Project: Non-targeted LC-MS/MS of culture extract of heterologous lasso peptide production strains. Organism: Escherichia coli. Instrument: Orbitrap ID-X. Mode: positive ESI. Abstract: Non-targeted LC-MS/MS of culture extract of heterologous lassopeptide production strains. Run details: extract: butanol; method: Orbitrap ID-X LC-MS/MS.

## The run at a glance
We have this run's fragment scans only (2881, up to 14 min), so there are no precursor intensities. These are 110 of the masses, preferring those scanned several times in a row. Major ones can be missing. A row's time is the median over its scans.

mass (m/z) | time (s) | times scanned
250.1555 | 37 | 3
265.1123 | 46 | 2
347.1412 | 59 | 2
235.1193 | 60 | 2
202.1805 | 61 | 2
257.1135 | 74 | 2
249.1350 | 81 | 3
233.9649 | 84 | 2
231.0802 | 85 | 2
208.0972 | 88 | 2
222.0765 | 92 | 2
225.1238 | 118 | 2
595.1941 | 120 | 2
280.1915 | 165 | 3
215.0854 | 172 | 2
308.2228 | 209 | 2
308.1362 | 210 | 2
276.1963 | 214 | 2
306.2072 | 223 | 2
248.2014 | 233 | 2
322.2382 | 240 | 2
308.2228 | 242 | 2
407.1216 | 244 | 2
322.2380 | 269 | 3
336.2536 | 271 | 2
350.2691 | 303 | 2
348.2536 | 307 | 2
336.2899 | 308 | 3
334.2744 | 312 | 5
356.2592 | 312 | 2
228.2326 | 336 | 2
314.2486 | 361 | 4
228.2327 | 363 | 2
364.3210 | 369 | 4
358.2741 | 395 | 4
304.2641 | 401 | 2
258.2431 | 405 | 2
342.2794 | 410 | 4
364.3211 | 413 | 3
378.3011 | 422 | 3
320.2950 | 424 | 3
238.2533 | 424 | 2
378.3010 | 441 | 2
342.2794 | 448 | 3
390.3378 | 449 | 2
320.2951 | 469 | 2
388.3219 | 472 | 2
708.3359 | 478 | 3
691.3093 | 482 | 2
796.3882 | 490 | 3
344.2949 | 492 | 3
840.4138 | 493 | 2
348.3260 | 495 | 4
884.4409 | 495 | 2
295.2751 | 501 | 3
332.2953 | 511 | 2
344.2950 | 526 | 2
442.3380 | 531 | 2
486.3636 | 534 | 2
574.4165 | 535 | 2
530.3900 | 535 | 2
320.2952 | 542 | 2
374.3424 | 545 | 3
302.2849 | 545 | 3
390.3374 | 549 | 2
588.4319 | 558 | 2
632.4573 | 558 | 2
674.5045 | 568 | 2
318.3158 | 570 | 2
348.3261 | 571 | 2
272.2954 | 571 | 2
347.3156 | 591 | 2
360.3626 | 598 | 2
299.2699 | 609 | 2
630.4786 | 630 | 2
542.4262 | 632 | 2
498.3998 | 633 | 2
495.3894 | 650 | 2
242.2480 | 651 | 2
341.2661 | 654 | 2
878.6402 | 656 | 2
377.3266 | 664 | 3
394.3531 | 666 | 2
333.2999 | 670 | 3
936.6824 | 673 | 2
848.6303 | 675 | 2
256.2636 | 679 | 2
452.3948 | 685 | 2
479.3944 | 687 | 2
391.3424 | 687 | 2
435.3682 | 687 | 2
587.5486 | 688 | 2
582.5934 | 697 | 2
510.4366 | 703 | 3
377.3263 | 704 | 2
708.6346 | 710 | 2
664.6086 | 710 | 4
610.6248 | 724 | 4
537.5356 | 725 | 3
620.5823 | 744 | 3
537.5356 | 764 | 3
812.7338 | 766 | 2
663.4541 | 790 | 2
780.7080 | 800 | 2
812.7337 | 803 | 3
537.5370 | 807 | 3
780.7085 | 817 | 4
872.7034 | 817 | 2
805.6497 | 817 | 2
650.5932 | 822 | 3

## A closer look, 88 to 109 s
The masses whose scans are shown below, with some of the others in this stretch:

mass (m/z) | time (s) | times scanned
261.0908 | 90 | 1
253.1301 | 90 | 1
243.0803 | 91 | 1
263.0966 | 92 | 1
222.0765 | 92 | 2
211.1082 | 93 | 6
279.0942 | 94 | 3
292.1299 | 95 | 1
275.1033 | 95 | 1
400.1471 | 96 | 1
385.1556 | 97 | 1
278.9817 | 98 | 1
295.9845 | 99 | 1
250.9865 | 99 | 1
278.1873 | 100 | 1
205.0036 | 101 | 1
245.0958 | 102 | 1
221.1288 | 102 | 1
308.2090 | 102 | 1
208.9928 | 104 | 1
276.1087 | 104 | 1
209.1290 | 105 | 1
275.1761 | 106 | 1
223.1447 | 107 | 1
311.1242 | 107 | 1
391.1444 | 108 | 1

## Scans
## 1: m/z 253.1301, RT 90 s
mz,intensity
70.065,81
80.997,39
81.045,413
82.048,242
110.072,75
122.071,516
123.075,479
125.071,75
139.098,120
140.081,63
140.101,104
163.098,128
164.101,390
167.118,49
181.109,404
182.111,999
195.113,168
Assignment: Ion formula C11H17N4O3+; adduct and structure open. This scan alone may not settle the call. Much of the strong signal is not assigned to this ion.

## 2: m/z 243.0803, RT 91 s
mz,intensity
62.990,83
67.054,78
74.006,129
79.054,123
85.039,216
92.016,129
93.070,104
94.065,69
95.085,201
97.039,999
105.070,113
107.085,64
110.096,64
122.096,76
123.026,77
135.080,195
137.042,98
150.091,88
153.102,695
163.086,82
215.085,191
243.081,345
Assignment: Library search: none. Formula candidates: C10H15N2O3S+, score 0.84. Top candidate: [M+H]+ of C10H14N2O3S. Under C10H15N2O3S+: assigned ions: 215.085 C9H15N2O2S+, 163.086 C9H11N2O+, 153.102 C8H13N2O+, 150.091 C9H12NO+, 137.042 C8H9S+, 135.080 C9H11O+, 123.026 C7H7S+, 122.096 C8H12N+, 110.096 C7H12N+, 107.085 C8H11+, 105.070 C8H9+, 97.039 C4H5N2O+, 95.085 C7H11+, 94.065 C6H8N+, 93.070 C7H9+, 92.016 C2H6NOS+, 85.039 C3H5N2O+, 79.054 C6H7+, 74.006 C2H4NS+, 67.054 C5H7+, 62.990 CH3OS+. Losses from the precursor: CO to 215.085.

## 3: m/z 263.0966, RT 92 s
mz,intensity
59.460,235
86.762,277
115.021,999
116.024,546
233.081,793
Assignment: Best structure, with high confidence: Thiochrome, CC1=C(CCO)SC2=Nc3nc(C)ncc3CN21 (C12H14N4OS, [M+H]+). (p = 0.93).
Peak assignments:
115.021 C5H7OS+
Possible structures for C12H14N4OS [M+H]+ (probability):
Thiochrome, CC1=C(CCO)SC2=Nc3nc(C)ncc3CN21 (93%)
none of these (7%)

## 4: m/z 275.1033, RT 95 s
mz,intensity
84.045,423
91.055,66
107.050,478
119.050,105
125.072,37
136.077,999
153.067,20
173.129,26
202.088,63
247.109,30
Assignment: Ion formula C14H15N2O4+; adduct and structure open. This ion alone may not settle the call. (p = 0.95).
Peak assignments:
119.050 C8H7O+
107.050 C7H7O+
91.055 C7H7+
84.045 C4H6NO+

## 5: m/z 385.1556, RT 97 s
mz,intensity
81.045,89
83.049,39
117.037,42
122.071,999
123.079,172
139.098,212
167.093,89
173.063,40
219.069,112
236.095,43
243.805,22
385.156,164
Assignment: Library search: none. Formula: undetermined. Small ions: 167.093 C7H11N4O+, 139.098 C6H11N4+, 122.071 C6H8N3+, 81.045 C4H5N2+.

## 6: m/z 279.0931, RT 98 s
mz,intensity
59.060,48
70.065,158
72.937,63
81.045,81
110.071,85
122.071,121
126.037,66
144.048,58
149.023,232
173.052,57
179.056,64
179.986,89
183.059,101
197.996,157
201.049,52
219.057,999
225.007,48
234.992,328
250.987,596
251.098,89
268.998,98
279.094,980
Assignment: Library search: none. Formula: undetermined. Small ions: 122.071 C6H8N3+, 70.065 C4H8N+.

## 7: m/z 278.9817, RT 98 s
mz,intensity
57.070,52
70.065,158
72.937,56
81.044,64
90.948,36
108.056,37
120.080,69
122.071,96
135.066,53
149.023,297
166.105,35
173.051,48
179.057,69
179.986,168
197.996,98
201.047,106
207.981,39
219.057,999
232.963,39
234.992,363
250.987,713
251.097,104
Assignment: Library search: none. Formula: undetermined. Losses from the precursor: CO to 250.987, CO2 to 234.992. Small ions: 70.065 C4H8N+, 57.070 C4H9+.

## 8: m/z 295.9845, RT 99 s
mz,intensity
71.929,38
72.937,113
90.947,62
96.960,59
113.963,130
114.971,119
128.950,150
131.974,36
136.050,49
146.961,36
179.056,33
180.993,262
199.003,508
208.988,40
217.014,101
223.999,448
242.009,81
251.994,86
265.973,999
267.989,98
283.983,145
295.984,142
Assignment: Likely iron adduct ion: FeC8H8N4O5+. (p = 0.80)

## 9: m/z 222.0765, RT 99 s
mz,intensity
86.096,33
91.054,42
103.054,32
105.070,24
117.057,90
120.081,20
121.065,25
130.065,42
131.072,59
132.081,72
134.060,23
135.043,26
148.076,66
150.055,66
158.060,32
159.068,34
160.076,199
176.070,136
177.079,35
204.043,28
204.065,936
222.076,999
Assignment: Likely formula C11H11NO4 ([M+H]+, ion C11H12NO4+). (p = 0.85).
Peak assignments:
222.076 precursor
204.065 C11H10NO3+ (loss of H2O)
176.070 C10H10NO2+ (loss of CH2O2)
160.076 C10H10NO+ (loss of CH2O3)
150.055 C8H8NO2+ (loss of C3H4O2)
148.076 C9H10NO+ (loss of C2H2O3)
132.081 C9H10N+ (loss of C2H2O4)
130.065 C9H8N+ (loss of C2H4O4)
91.054 C7H7+

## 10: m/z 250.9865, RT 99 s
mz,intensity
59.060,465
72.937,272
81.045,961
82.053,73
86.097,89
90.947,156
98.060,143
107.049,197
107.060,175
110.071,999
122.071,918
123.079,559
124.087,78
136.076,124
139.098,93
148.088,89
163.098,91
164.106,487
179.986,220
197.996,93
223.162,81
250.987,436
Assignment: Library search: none. Formula: undetermined.

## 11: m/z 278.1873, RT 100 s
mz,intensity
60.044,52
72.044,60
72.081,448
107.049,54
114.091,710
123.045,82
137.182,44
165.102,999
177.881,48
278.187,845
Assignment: Ion formula probably C15H24N3O2+. (p = 0.61).
Peak assignments:
278.187 precursor
165.102 C9H13N2O+
123.045 C7H7O2+
114.091 C6H12NO+
107.049 C7H7O+
72.081 C4H10N+
72.044 C3H6NO+
60.044 C2H6NO+

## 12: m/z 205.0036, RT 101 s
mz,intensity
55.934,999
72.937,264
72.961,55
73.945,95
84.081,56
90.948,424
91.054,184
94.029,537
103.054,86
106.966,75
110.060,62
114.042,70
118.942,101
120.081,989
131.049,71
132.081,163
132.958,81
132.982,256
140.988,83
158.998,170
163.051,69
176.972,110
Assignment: Likely iron adduct ion: FeC5H11NO4+. (p = 0.93)

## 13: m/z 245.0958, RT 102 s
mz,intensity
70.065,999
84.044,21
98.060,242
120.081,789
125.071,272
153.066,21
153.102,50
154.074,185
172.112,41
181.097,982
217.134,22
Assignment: Likely formula C10H16N2O3S ([M+H]+, ion C10H17N2O3S+). (p = 1.00). Likely class: Carboxylic acids and derivatives.
Peak assignments:
181.097 C9H13N2O2+ (loss of CH4OS)
154.074 C7H10N2O2+•
153.102 C8H13N2O+ (loss of C2H4O2S)
125.071 C6H9N2O+
120.081 C8H10N+
98.060 C5H8NO+
70.065 C4H8N+
Possible structures for C10H16N2O3S [M+H]+ (probability):
Cyclo(L-Pro-OMet), C[S+]([O-])CCC1NC(=O)C2CCCN2C1=O (55%)
none of these (45%)

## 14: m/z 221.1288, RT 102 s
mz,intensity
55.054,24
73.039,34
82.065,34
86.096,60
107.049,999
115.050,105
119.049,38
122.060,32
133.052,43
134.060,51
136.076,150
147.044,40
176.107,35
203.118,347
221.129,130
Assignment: Likely formula C12H16N2O2 ([M+H]+, ion C12H17N2O2+). (p = 0.75).
Peak assignments:
221.129 precursor
203.118 C12H15N2O+ (loss of H2O)
147.044 C9H7O2+ (loss of C3H10N2)
136.076 C8H10NO+ (loss of C4H7NO)
134.060 C8H8NO+ (loss of C4H9NO)
115.050 C4H7N2O2+
107.049 C7H7O+
86.096 C5H12N+

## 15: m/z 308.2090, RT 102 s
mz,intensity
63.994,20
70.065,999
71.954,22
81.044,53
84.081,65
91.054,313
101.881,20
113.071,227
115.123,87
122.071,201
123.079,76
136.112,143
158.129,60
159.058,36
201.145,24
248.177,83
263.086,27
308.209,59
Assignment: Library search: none. Formula candidates: C15H26N5O2+, score 0.48. Small ions: 136.112 C9H14N+, 122.071 C6H8N3+, 115.123 C6H15N2+, 113.071 C5H9N2O+, 91.054 C7H7+, 84.081 C5H10N+, 81.044 C4H5N2+, 70.065 C4H8N+.

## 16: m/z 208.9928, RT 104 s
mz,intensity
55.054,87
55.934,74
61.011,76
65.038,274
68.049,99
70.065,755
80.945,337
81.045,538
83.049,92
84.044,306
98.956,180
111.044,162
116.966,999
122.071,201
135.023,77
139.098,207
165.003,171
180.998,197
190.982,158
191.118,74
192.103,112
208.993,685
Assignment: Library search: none. Formula: undetermined. Losses from the precursor: H2O to 190.982, CO to 180.998, CO2 to 165.003.

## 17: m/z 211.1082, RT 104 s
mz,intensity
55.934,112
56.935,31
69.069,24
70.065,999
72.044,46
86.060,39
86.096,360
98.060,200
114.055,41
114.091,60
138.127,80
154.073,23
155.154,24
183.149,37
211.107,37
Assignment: Likely formula C10H14N2O3 ([M+H]+, ion C10H15N2O3+). (p = 0.98). Likely class: Carboxylic acids and derivatives.
Peak assignments:
211.107 precursor
114.091 C6H12NO+ (loss of C4H3NO2)
114.055 C5H8NO2+ (loss of C5H7NO)
98.060 C5H8NO+
86.096 C5H12N+
72.044 C3H6NO+
70.065 C4H8N+
Possible structures for C10H14N2O3 [M+H]+ (probability):
Cyclic-Pro-hyp, O=C1C2CC(O)CN2C(=O)C2CCCN12 (35%)
none of these (65%)

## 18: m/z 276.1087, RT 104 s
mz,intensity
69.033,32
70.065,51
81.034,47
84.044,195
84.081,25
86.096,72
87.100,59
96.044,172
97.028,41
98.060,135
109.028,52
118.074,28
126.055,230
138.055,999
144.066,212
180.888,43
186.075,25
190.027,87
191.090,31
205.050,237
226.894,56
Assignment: [M+H-H2O]+ of C11H19NO8; best candidate, uncertain: N-Acetylmuramic Acid, CC(=O)NC1C(O)OC(CO)C(O)C1OC(C)C(=O)O. (p = 0.59). Likely class: Organooxygen compounds.
Peak assignments:
205.050 C11H9O4+
144.066 C6H10NO3+
138.055 C7H8NO2+
126.055 C6H8NO2+
109.028 C6H5O2+
98.060 C5H8NO+
97.028 C5H5O2+
96.044 C5H6NO+
86.096 C5H12N+
84.044 C4H6NO+
81.034 C5H5O+
70.065 C4H8N+
Possible structures (probability):
N-Acetylmuramic Acid, CC(=O)NC1C(O)OC(CO)C(O)C1OC(C)C(=O)O as [M+H-H2O]+ (59%)
CC(O)=NC1C2OCC(O2)C(O)C1OC(C)C(=O)O as [M+H]+ (13%)
none of these (28%)

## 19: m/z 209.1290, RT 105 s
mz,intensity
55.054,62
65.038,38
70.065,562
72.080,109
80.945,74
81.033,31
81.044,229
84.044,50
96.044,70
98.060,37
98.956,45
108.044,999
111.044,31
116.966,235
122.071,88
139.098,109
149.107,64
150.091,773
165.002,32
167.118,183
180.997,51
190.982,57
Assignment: Ion formula C11H17N2O2+; adduct and structure open. (p = 0.97).
Peak assignments:
167.118 C9H15N2O+ (loss of C2H2O)
150.091 C9H12NO+ (loss of C2H5NO)
149.107 C9H13N2+ (loss of C2H4O2)
108.044 C6H6NO+
96.044 C5H6NO+
84.044 C4H6NO+
81.044 C4H5N2+
72.080 C4H10N+
70.065 C4H8N+
55.054 C4H7+

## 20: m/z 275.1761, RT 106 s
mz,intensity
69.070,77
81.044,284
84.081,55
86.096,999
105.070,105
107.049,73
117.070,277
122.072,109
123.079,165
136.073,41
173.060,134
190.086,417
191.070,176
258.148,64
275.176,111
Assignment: Ion C16H23N2O2+; neutral C16H22N2O2, RDBE 7; structure open.
Peak assignments:
275.176 precursor
258.148 C16H20NO2+ (loss of NH3)
190.086 C11H12NO2+ (loss of C5H11N)
173.060 C11H9O2+
122.072 C8H10O+•
117.070 C9H9+
107.049 C7H7O+
105.070 C8H9+
86.096 C5H12N+
84.081 C5H10N+
81.044 C4H5N2+
69.070 C5H9+

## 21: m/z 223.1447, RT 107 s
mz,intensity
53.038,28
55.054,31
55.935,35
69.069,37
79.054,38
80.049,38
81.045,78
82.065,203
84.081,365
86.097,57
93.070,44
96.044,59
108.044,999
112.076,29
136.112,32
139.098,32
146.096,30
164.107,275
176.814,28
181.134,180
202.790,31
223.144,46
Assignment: Ion formula C12H19N2O2+; adduct and structure open. (p = 0.94).
Peak assignments:
223.144 precursor
181.134 C10H17N2O+ (loss of C2H2O)
164.107 C10H14NO+ (loss of C2H5NO)
108.044 C6H6NO+
96.044 C5H6NO+
93.070 C7H9+
86.097 C5H12N+
84.081 C5H10N+
82.065 C5H8N+
81.045 C4H5N2+

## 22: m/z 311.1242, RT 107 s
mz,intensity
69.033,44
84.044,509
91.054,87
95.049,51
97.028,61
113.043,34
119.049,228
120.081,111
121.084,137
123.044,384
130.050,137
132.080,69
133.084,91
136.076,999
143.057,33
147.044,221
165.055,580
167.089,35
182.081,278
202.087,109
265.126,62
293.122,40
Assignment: Formula C14H18N2O6, ion [M+H]+. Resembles Glutamyltyrosine (NC(CCC(=O)NC(Cc1ccc(O)cc1)C(=O)O)C(=O)O) but not peak for peak; possibly an isomer. Belongs to Organic acids and derivatives > Carboxylic acids and derivatives.
Peak assignments:
202.087 C12H12NO2+
182.081 C9H12NO3+
165.055 C9H9O3+
147.044 C9H7O2+
136.076 C8H10NO+
130.050 C5H8NO3+
123.044 C7H7O2+
119.049 C8H7O+
95.049 C6H7O+
91.054 C7H7+
84.044 C4H6NO+

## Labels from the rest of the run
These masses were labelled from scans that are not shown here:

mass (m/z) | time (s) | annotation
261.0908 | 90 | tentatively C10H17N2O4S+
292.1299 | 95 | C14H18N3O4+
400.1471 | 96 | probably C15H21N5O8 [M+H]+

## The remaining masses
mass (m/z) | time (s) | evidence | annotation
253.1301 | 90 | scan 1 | probably C11H17N4O3+ (the spectrum may be mixed)
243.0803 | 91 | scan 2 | unlabelled
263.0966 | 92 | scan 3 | Thiochrome, C12H14N4OS [M+H]+
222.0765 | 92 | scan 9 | probably C11H11NO4 [M+H]+
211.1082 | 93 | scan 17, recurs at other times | probably C10H14N2O3 [M+H]+ (perhaps background, or a peak's tail)
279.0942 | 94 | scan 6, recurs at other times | unlabelled (perhaps background, or a peak's tail)
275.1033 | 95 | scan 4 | probably C14H15N2O4+
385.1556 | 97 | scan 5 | unlabelled
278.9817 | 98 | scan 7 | unlabelled
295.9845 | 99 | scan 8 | probably an iron adduct ion
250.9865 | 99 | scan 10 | unlabelled
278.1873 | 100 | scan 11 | tentatively C15H24N3O2+
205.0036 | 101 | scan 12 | probably an iron adduct ion
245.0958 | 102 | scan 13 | probably C10H16N2O3S [M+H]+
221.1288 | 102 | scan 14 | probably C12H16N2O2 [M+H]+
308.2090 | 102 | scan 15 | unlabelled
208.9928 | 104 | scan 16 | unlabelled
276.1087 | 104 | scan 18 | tentatively N-Acetylmuramic Acid, C11H19NO8 [M+H-H2O]+
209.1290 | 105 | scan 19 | C11H17N2O2+
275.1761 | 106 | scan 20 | C16H23N2O2+
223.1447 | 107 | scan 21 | C12H19N2O2+
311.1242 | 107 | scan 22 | tentatively Glutamyltyrosine or an isomer, C14H18N2O6 [M+H]+
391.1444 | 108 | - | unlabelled